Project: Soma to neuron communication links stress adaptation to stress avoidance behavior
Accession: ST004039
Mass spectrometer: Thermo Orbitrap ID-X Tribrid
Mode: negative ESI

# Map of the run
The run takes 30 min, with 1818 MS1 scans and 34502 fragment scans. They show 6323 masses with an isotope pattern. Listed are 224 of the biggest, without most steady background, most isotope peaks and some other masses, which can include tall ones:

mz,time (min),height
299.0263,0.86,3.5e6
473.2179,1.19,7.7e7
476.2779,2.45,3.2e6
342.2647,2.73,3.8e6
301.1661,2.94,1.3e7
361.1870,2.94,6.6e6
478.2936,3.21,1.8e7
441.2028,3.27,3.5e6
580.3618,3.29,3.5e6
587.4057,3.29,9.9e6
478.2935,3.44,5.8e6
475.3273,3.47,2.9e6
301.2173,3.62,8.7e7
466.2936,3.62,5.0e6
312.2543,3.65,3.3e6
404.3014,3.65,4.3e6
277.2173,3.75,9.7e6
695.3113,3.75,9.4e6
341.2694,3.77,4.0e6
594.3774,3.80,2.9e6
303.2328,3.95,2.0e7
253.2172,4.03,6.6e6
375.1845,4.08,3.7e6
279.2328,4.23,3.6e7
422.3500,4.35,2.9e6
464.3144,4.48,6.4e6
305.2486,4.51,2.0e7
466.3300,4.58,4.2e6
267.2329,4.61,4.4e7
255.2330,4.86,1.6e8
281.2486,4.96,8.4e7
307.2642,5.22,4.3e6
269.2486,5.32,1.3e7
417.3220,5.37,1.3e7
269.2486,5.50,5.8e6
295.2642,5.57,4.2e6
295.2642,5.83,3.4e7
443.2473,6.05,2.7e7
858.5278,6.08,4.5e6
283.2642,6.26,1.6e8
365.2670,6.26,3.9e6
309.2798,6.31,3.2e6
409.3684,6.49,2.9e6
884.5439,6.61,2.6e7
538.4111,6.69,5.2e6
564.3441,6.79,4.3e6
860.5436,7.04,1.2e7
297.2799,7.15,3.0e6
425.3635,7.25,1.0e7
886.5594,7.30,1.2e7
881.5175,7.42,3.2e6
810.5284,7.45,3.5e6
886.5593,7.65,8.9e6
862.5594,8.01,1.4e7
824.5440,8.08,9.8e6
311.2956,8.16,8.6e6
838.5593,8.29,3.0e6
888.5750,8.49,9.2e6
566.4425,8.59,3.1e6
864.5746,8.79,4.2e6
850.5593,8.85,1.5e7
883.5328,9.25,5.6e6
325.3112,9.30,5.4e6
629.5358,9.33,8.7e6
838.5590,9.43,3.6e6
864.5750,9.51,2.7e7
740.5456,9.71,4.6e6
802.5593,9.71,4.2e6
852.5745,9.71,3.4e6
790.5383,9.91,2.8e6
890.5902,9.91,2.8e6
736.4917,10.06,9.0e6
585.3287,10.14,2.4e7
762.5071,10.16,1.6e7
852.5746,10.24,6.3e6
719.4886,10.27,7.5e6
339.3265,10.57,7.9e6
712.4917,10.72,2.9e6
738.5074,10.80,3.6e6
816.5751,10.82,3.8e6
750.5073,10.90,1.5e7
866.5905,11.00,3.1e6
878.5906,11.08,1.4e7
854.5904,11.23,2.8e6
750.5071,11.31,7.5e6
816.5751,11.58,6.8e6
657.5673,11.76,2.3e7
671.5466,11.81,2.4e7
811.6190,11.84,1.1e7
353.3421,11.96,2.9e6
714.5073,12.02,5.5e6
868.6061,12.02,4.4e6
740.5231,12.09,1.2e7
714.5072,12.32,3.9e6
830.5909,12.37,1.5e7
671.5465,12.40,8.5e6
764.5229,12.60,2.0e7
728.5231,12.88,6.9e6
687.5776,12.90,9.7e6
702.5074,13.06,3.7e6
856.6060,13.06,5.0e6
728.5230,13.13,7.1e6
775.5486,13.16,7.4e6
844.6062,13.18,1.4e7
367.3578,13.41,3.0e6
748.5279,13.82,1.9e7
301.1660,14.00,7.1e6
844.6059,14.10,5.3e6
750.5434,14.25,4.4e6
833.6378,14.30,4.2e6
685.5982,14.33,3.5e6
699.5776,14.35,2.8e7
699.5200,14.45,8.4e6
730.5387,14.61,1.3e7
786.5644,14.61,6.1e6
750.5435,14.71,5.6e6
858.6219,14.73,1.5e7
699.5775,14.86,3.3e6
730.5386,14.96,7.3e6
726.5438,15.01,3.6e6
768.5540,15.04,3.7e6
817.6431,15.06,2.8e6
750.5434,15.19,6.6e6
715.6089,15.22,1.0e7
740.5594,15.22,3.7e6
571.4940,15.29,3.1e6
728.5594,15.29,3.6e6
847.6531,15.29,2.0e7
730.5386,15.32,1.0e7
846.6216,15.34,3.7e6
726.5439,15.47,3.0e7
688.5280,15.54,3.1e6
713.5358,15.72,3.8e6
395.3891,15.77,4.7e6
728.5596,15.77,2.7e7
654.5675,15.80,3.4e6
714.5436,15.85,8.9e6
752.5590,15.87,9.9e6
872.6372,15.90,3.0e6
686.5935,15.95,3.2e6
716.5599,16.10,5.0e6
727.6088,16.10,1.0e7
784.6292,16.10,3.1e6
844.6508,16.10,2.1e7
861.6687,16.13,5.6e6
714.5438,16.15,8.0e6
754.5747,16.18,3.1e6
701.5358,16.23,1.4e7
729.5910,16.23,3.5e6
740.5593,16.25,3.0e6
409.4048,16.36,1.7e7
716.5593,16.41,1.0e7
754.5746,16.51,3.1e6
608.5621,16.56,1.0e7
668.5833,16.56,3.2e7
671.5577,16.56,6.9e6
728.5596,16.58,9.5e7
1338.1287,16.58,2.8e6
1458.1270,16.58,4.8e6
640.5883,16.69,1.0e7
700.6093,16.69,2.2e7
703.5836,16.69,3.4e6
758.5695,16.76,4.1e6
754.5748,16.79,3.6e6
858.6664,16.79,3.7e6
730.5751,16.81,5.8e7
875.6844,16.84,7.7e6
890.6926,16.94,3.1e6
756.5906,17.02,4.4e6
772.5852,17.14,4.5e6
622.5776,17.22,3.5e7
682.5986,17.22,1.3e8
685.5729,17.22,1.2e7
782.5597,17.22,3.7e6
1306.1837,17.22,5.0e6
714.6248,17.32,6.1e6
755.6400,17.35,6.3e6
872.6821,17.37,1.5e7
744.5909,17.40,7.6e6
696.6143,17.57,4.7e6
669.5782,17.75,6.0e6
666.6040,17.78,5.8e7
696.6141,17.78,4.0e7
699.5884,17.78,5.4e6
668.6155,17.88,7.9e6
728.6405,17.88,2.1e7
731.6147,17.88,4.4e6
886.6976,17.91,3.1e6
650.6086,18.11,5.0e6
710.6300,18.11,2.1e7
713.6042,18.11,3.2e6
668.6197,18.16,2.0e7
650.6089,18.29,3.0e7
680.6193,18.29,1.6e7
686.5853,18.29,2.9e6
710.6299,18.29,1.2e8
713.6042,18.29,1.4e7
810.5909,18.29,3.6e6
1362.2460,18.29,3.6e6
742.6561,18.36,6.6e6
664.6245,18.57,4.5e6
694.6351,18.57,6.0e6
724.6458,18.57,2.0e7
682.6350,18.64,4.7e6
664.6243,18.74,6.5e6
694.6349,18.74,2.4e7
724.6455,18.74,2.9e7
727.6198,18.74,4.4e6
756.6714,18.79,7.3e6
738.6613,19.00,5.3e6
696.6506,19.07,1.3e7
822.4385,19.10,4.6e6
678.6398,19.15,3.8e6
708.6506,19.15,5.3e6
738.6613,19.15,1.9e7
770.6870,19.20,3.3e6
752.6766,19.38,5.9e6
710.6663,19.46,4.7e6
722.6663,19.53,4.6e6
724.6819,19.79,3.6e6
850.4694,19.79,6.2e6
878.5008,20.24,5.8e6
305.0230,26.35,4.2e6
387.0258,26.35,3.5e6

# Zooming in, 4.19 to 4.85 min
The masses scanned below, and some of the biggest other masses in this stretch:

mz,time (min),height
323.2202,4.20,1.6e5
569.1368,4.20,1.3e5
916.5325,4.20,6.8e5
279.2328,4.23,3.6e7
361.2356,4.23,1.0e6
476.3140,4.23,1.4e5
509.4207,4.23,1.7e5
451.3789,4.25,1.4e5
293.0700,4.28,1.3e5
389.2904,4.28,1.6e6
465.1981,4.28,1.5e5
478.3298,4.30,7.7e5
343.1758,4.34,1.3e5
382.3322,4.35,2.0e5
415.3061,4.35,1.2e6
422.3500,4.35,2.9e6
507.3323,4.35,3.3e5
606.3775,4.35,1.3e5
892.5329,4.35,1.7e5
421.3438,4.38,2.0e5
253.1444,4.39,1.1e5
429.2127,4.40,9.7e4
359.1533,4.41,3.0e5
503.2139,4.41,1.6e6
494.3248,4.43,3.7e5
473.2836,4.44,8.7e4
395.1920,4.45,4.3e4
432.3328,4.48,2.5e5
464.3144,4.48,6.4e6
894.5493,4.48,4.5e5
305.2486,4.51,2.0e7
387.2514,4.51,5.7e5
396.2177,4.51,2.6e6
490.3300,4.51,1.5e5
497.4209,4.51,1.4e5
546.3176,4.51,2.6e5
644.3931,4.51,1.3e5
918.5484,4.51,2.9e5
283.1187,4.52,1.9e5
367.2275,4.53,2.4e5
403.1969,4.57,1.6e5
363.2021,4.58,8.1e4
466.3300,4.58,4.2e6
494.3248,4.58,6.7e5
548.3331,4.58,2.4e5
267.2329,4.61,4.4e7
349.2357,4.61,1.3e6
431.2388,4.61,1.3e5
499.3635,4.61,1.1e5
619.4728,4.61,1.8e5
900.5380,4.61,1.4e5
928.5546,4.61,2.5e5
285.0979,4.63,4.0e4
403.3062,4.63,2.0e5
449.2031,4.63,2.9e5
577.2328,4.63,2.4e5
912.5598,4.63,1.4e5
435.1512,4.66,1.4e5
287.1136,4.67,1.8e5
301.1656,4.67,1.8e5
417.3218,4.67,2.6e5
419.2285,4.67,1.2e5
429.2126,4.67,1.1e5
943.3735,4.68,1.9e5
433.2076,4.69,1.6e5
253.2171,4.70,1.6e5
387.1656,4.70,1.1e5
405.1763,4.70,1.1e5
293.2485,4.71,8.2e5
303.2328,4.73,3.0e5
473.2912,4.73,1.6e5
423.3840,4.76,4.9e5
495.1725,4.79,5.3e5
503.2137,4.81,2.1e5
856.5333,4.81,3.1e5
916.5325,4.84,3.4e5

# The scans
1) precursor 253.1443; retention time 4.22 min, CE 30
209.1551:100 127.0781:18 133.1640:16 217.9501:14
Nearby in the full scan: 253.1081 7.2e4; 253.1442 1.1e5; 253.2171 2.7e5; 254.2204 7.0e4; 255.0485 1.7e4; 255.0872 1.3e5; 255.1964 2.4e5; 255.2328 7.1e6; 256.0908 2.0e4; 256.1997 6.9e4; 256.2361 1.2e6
Ion C14H21O4-, likely [M-H]- of C14H22O4; structure open. Estimated probability 0.87. The spectrum may be mixed.
Ranked candidates for C14H22O4 [M-H]-:
- C=C1C(=O)OC(CCCCCCCC)C1C(=O)O 26%
- 4-methyl-2-octyl-5-oxo-2H-furan-3-carboxylic acid, CCCCCCCCC1OC(=O)C(C)=C1C(=O)O 3%
- something else 71%
Fragment ions:
- 209.1551: C13H21O2- (CO2 lost)

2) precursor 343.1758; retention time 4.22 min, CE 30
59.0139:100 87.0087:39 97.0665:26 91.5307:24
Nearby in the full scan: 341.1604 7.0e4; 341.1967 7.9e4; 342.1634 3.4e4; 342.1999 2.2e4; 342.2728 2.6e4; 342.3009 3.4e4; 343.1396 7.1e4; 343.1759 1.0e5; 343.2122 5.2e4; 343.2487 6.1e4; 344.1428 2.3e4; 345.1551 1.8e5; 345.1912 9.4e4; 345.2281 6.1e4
The ion is C17H27O7-. Estimated probability 0.98. The spectrum may be mixed.
Fragment ions:
- 59.0139: C2H3O2-
- 87.0087: C3H3O3-
- 97.0665: C6H9O-

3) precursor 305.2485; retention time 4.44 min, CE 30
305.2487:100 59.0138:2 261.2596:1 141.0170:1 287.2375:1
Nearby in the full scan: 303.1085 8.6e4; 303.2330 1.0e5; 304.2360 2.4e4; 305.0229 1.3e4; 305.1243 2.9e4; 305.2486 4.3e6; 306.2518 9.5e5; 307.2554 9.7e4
The ion is C20H33O2-. Estimated probability 1.00. Likely class: Fatty Acyls. May be an in-source fragment.
Fragment ions:
- 59.0138: C2H3O2-
- 261.2596: C19H33- (CO2 lost)
- 287.2375: C20H31O- (H2O lost)
- 305.2487: precursor

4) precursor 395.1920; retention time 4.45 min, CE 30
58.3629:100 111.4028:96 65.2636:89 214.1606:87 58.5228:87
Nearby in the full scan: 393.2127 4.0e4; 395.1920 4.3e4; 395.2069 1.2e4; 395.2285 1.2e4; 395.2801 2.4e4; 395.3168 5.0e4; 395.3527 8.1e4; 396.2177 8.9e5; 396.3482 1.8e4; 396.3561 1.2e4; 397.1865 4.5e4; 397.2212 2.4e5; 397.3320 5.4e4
Ion formula probably C17H31O10-. This ion alone may not settle the call. The spectrum may be mixed.

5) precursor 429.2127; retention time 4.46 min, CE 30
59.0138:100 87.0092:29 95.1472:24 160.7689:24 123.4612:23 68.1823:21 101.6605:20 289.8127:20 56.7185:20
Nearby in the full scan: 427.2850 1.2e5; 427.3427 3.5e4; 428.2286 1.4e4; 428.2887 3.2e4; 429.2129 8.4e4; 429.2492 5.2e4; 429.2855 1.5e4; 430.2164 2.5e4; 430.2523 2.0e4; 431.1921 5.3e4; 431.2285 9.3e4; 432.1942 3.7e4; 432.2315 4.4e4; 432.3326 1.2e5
Ion formula probably C21H33O9-. Much of the strong signal is not assigned to this ion.

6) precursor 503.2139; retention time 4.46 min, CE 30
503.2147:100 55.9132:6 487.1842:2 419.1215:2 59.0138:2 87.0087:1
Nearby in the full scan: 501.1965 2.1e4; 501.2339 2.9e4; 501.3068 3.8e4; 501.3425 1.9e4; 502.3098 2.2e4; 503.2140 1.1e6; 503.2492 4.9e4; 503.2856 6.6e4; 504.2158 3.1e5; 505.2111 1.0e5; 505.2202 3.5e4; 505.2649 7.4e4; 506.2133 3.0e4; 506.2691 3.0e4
Unassigned.

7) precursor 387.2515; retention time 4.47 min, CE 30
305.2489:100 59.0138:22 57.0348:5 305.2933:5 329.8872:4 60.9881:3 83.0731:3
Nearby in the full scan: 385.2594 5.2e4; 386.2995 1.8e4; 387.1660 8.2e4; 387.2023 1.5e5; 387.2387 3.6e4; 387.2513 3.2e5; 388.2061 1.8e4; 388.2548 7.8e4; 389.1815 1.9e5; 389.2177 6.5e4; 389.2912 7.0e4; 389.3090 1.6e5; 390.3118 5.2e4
Ion formula probably C24H35O4-. Estimated probability 0.71.
Fragment ions:
- 57.0348: C3H5O-
- 59.0138: C2H3O2-
- 305.2489: C20H33O2- (C4H2O2 lost)

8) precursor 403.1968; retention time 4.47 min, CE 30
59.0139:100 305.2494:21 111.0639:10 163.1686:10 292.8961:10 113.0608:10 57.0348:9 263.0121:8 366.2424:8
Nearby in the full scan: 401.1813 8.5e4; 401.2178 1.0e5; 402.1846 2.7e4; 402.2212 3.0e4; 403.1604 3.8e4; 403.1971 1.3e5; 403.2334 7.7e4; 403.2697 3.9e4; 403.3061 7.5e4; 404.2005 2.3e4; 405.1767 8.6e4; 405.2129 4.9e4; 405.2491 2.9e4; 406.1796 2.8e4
Ion formula probably C19H31O9-. A better scan would help confirm this. Estimated probability 0.80. The spectrum may be mixed.
Fragment ions:
- 57.0348: C3H5O-
- 59.0139: C2H3O2-
- 113.0608: C6H9O2-

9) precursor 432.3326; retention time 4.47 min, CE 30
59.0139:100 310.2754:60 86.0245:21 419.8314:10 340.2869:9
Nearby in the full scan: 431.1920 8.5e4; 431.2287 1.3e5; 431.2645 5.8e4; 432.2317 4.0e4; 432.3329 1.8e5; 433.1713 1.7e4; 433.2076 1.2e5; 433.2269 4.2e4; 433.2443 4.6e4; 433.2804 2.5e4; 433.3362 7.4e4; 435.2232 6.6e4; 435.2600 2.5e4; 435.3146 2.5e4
Ion formula probably C23H46NO6-. A better scan would help confirm this. Estimated probability 0.71.
Fragment ions:
- 59.0139: C2H3O2-
- 86.0245: C3H4NO2-
- 310.2754: C19H36NO2-

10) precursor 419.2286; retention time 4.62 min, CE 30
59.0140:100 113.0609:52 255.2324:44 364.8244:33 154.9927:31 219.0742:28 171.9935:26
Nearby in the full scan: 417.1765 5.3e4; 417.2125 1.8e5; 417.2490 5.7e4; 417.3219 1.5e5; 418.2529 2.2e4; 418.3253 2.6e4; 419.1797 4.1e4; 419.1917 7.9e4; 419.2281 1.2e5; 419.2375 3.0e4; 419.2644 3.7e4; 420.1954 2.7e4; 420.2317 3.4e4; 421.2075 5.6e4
The ion is C20H35O9-. A better scan would help confirm this. Estimated probability 0.92. The spectrum may be mixed.
Fragment ions:
- 59.0140: C2H3O2-
- 113.0609: C6H9O2-
- 255.2324: C16H31O2-

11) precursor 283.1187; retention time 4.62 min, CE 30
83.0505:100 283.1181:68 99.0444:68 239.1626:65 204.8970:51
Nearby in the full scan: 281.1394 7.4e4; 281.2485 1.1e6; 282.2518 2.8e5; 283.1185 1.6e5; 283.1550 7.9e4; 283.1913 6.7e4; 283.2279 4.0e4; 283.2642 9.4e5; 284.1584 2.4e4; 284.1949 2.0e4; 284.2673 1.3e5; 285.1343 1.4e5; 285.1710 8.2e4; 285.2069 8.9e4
Ion formula probably C14H19O6-. A better scan would help confirm this. Estimated probability 0.87. The spectrum may be mixed.
Fragment ions:
- 83.0505: C5H7O-
- 99.0444: C5H7O2-
- 283.1181: precursor

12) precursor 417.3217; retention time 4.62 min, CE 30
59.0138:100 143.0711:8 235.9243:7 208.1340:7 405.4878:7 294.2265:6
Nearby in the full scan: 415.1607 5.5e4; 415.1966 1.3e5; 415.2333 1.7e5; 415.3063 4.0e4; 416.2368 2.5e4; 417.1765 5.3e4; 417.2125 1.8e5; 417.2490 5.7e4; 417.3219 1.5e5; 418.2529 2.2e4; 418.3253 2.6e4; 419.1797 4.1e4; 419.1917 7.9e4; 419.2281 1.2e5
Ion formula probably C23H45O6-. Estimated probability 0.87. The spectrum may be mixed.
Fragment ions:
- 59.0138: C2H3O2-
- 143.0711: C7H11O3-

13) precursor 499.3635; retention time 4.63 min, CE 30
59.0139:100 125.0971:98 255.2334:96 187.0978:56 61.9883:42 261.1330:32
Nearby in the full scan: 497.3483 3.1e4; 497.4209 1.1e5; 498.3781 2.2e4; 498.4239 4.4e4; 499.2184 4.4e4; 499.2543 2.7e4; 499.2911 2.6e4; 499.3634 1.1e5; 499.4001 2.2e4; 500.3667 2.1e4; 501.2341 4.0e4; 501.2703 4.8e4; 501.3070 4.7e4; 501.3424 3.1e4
The ion is C28H51O7-. Estimated probability 1.00. Likely class: Glycerolipids.
Fragment ions:
- 59.0139: C2H3O2-
- 125.0971: C8H13O-
- 187.0978: C9H15O4-
- 255.2334: C16H31O2-

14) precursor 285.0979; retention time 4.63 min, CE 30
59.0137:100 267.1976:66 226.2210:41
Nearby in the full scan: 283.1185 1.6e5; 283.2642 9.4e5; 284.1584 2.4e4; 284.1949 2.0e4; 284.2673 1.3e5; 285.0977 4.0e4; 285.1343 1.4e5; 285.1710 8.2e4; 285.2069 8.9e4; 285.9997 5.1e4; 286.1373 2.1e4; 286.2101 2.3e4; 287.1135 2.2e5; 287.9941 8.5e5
Ion formula probably C13H17O7-. The spectrum may be mixed.

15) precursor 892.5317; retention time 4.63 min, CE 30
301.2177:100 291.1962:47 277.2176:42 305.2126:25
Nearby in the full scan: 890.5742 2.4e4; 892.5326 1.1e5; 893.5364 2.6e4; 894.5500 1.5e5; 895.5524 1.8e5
Ion formula probably C48H79NO12P-. A better scan would help confirm this. Estimated probability 0.70.
Fragment ions:
- 277.2176: C18H29O2-
- 291.1962: C18H27O3-
- 301.2177: C20H29O2-
- 305.2126: C19H29O3-

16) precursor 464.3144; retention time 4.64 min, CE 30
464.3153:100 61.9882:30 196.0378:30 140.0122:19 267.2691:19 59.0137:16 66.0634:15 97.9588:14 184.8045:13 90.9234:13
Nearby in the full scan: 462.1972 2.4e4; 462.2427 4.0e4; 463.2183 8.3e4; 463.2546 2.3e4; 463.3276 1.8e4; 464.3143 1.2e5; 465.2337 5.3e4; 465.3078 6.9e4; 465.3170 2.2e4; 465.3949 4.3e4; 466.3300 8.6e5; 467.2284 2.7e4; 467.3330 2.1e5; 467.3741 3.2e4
Ion formula probably C23H47NO6P-. A better scan would help confirm this. Estimated probability 0.73.
Fragment ions:
- 59.0137: C2H3O2-
- 140.0122: C2H7NO4P-
- 196.0378: C5H11NO5P-
- 267.2691: C18H35O-
- 464.3153: precursor

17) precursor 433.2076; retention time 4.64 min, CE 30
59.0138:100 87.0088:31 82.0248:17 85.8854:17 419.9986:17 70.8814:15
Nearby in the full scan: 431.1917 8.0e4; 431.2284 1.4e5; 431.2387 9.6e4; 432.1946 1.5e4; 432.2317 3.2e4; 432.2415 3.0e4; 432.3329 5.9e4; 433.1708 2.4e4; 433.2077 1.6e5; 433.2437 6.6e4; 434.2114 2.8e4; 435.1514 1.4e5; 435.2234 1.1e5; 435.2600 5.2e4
Ion formula probably C20H33O10-. Estimated probability 0.69.
Fragment ions:
- 59.0138: C2H3O2-
- 87.0088: C3H3O3-

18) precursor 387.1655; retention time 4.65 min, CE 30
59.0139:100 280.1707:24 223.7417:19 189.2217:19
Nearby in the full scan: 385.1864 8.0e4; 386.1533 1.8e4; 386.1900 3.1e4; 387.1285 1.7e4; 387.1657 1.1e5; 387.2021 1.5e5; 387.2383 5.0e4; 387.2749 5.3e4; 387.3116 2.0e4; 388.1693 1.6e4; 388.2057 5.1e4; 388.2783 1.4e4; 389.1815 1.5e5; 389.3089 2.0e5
Ion formula probably C18H27O9-. Estimated probability 0.79. The spectrum may be mixed.
Fragment ions:
- 59.0139: C2H3O2-

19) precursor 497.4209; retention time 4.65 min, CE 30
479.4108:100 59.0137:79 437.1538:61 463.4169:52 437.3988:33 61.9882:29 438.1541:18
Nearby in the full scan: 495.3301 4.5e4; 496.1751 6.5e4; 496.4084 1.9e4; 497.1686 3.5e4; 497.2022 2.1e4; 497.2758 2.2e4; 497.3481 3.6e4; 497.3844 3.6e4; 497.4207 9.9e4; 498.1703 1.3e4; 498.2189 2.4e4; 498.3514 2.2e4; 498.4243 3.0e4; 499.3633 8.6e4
Ion formula probably C30H57O5-. Estimated probability 0.74. The spectrum may be mixed.
Fragment ions:
- 59.0137: C2H3O2-
- 437.3988: C28H53O3- (C2H4O2 lost)
- 479.4108: C30H55O4- (H2O lost)

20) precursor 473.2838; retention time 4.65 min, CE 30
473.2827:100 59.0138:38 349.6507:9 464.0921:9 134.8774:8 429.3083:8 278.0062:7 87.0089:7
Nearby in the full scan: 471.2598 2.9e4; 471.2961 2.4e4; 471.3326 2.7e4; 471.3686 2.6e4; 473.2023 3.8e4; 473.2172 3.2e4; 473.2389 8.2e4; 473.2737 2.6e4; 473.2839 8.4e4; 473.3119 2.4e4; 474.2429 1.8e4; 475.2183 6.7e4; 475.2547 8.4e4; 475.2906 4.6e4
Tentative formulas, best first: C27H41N2O3S-, score 0.18. The spectrum may be mixed.

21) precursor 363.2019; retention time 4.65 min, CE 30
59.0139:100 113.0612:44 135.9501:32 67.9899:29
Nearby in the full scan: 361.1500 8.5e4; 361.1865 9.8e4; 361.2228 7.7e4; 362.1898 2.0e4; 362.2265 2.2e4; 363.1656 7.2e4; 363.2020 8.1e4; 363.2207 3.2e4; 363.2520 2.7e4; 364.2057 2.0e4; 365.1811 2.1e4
Ion formula probably C17H31O8-. Estimated probability 0.74. The spectrum may be mixed.
Fragment ions:
- 59.0139: C2H3O2-
- 67.9899: C3O2-•
- 113.0612: C6H9O2-

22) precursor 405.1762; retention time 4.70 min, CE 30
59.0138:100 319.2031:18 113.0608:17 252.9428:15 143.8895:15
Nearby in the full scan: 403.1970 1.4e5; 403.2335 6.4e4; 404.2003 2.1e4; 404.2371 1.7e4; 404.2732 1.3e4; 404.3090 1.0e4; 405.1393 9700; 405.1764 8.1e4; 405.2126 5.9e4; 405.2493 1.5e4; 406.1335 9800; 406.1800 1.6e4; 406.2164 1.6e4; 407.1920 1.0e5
The ion is C18H29O10-. Estimated probability 0.91.
Fragment ions:
- 59.0138: C2H3O2-
- 113.0608: C6H9O2-

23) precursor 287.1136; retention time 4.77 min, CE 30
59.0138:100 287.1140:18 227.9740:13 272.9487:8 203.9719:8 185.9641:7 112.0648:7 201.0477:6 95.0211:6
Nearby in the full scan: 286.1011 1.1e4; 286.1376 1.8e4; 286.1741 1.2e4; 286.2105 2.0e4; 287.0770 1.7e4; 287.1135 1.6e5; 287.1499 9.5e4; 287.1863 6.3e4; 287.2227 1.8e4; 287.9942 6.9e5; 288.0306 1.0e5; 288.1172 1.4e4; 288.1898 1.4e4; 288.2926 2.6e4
The ion is C13H19O7-. A better scan would help confirm this. Estimated probability 0.94. The spectrum may be mixed.
Fragment ions:
- 59.0138: C2H3O2-
- 287.1140: precursor

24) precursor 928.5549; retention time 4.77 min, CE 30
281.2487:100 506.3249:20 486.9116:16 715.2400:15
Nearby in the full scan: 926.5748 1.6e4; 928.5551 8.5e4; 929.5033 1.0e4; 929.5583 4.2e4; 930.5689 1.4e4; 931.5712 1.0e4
Ion formula probably C46H84NNaO14P-. This ion alone may not settle the call. Estimated probability 0.51.
Fragment ions:
- 281.2487: C18H33O2-

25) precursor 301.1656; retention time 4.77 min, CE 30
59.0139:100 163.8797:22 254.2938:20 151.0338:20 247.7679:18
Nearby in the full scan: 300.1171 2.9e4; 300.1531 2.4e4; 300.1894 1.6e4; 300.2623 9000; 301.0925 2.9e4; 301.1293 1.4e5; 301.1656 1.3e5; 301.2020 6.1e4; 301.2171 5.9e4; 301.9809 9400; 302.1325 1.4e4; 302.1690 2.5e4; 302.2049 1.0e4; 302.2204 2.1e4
Ion formula probably C15H25O6-. Estimated probability 0.70. The spectrum may be mixed.
Fragment ions:
- 59.0139: C2H3O2-

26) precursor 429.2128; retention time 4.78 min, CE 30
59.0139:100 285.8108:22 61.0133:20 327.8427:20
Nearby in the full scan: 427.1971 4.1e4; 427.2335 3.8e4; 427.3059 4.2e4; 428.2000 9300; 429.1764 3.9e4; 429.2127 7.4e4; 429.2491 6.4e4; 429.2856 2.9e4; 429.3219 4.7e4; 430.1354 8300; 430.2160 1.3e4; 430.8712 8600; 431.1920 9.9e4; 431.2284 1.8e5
The ion is C21H33O9-. A better scan would help confirm this. Estimated probability 0.97. The spectrum may be mixed.
Fragment ions:
- 59.0139: C2H3O2-

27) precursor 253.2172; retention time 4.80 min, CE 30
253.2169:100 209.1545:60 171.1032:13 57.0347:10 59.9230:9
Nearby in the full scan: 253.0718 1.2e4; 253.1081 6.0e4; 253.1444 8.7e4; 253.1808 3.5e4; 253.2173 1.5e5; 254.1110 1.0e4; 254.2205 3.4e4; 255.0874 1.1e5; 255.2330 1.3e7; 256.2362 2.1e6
Ion C16H29O2-, likely [M-H]- of C16H30O2; structure open. Estimated probability 0.82. The spectrum may be mixed.
Fragment ions:
- 57.0347: C3H5O-
- 209.1545: C13H21O2- (C3H8 lost)
- 253.2169: precursor

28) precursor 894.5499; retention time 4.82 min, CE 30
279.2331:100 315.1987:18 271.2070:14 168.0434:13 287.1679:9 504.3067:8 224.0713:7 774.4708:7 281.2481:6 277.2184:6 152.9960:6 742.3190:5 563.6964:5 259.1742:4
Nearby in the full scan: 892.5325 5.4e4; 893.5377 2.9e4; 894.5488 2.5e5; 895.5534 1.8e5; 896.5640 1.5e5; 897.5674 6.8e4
Ion C48H81NO12P-, likely [M+CH3COO]- of C46H78NO10P; structure open. Estimated probability 0.74.
Fragment ions:
- 152.9960: C3H6O5P-
- 168.0434: C4H11NO4P-
- 224.0713: C14H10NO2-
- 271.2070: C19H27O-
- 279.2331: C18H31O2-
- 281.2481: C18H33O2-
- 315.1987: C23H25N-•
- 774.4708: C43H69NO9P-

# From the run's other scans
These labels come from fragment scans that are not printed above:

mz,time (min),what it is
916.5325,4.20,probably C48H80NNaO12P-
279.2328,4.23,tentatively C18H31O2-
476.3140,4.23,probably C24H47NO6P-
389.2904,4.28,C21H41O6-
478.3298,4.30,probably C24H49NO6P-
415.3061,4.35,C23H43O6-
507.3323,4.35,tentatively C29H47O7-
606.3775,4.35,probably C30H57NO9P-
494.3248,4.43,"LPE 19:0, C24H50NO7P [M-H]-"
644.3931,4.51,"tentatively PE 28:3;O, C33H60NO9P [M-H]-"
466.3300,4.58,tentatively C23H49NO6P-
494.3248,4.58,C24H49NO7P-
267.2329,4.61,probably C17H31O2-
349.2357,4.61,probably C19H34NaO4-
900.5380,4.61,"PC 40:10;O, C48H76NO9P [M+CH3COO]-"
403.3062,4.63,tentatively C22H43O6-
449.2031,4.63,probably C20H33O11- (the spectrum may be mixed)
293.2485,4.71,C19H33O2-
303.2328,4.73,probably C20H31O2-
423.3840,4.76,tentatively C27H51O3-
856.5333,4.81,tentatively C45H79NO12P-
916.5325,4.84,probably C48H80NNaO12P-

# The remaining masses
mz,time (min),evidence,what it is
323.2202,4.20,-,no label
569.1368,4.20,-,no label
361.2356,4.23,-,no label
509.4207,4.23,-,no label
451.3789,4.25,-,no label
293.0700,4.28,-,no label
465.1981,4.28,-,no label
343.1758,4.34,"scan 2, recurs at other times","C17H27O7- (the spectrum may be mixed) (perhaps background, or a peak's tail)"
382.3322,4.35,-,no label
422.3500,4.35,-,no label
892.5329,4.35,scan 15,tentatively C48H79NO12P-
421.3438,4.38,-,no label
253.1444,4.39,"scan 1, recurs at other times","probably C14H22O4 [M-H]- (the spectrum may be mixed) (perhaps background, or a peak's tail)"
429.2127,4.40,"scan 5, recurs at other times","tentatively C21H33O9- (the spectrum may be mixed) (perhaps background, or a peak's tail)"
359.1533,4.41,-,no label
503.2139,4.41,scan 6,no label
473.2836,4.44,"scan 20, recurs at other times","no label (perhaps background, or a peak's tail)"
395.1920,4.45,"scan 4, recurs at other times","tentatively C17H31O10- (the spectrum may be mixed) (perhaps background, or a peak's tail)"
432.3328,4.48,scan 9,tentatively C23H46NO6-
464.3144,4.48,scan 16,tentatively C23H47NO6P-
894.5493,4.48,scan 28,probably C46H78NO10P [M+CH3COO]-
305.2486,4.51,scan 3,C20H33O2-
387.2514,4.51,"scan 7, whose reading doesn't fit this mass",no label
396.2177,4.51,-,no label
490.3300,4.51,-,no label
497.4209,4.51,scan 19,tentatively C30H57O5- (the spectrum may be mixed)
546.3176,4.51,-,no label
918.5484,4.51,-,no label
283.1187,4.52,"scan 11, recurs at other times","tentatively C14H19O6- (the spectrum may be mixed) (perhaps background, or a peak's tail)"
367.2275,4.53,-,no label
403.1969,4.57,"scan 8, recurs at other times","tentatively C19H31O9- (the spectrum may be mixed) (perhaps background, or a peak's tail)"
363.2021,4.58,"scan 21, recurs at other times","tentatively C17H31O8- (the spectrum may be mixed) (perhaps background, or a peak's tail)"
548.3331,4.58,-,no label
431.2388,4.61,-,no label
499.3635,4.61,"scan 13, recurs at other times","C28H51O7- (perhaps background, or a peak's tail)"
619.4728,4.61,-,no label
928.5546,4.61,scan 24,tentatively C46H84NNaO14P-
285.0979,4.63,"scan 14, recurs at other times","tentatively C13H17O7- (the spectrum may be mixed) (perhaps background, or a peak's tail)"
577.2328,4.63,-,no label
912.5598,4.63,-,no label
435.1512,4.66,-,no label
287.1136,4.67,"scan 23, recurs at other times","probably C13H19O7- (the spectrum may be mixed) (perhaps background, or a peak's tail)"
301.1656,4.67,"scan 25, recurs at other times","tentatively C15H25O6- (the spectrum may be mixed) (perhaps background, or a peak's tail)"
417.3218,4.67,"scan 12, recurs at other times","tentatively C23H45O6- (the spectrum may be mixed) (perhaps background, or a peak's tail)"
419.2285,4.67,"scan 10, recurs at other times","probably C20H35O9- (the spectrum may be mixed) (perhaps background, or a peak's tail)"
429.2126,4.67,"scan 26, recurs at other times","probably C21H33O9- (the spectrum may be mixed) (perhaps background, or a peak's tail)"
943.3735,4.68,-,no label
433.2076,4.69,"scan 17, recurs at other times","tentatively C20H33O10- (perhaps background, or a peak's tail)"
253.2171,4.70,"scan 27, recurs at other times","probably C16H30O2 [M-H]- (the spectrum may be mixed) (perhaps background, or a peak's tail)"
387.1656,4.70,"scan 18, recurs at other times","tentatively C18H27O9- (the spectrum may be mixed) (perhaps background, or a peak's tail)"
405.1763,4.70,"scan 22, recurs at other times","C18H29O10- (perhaps background, or a peak's tail)"
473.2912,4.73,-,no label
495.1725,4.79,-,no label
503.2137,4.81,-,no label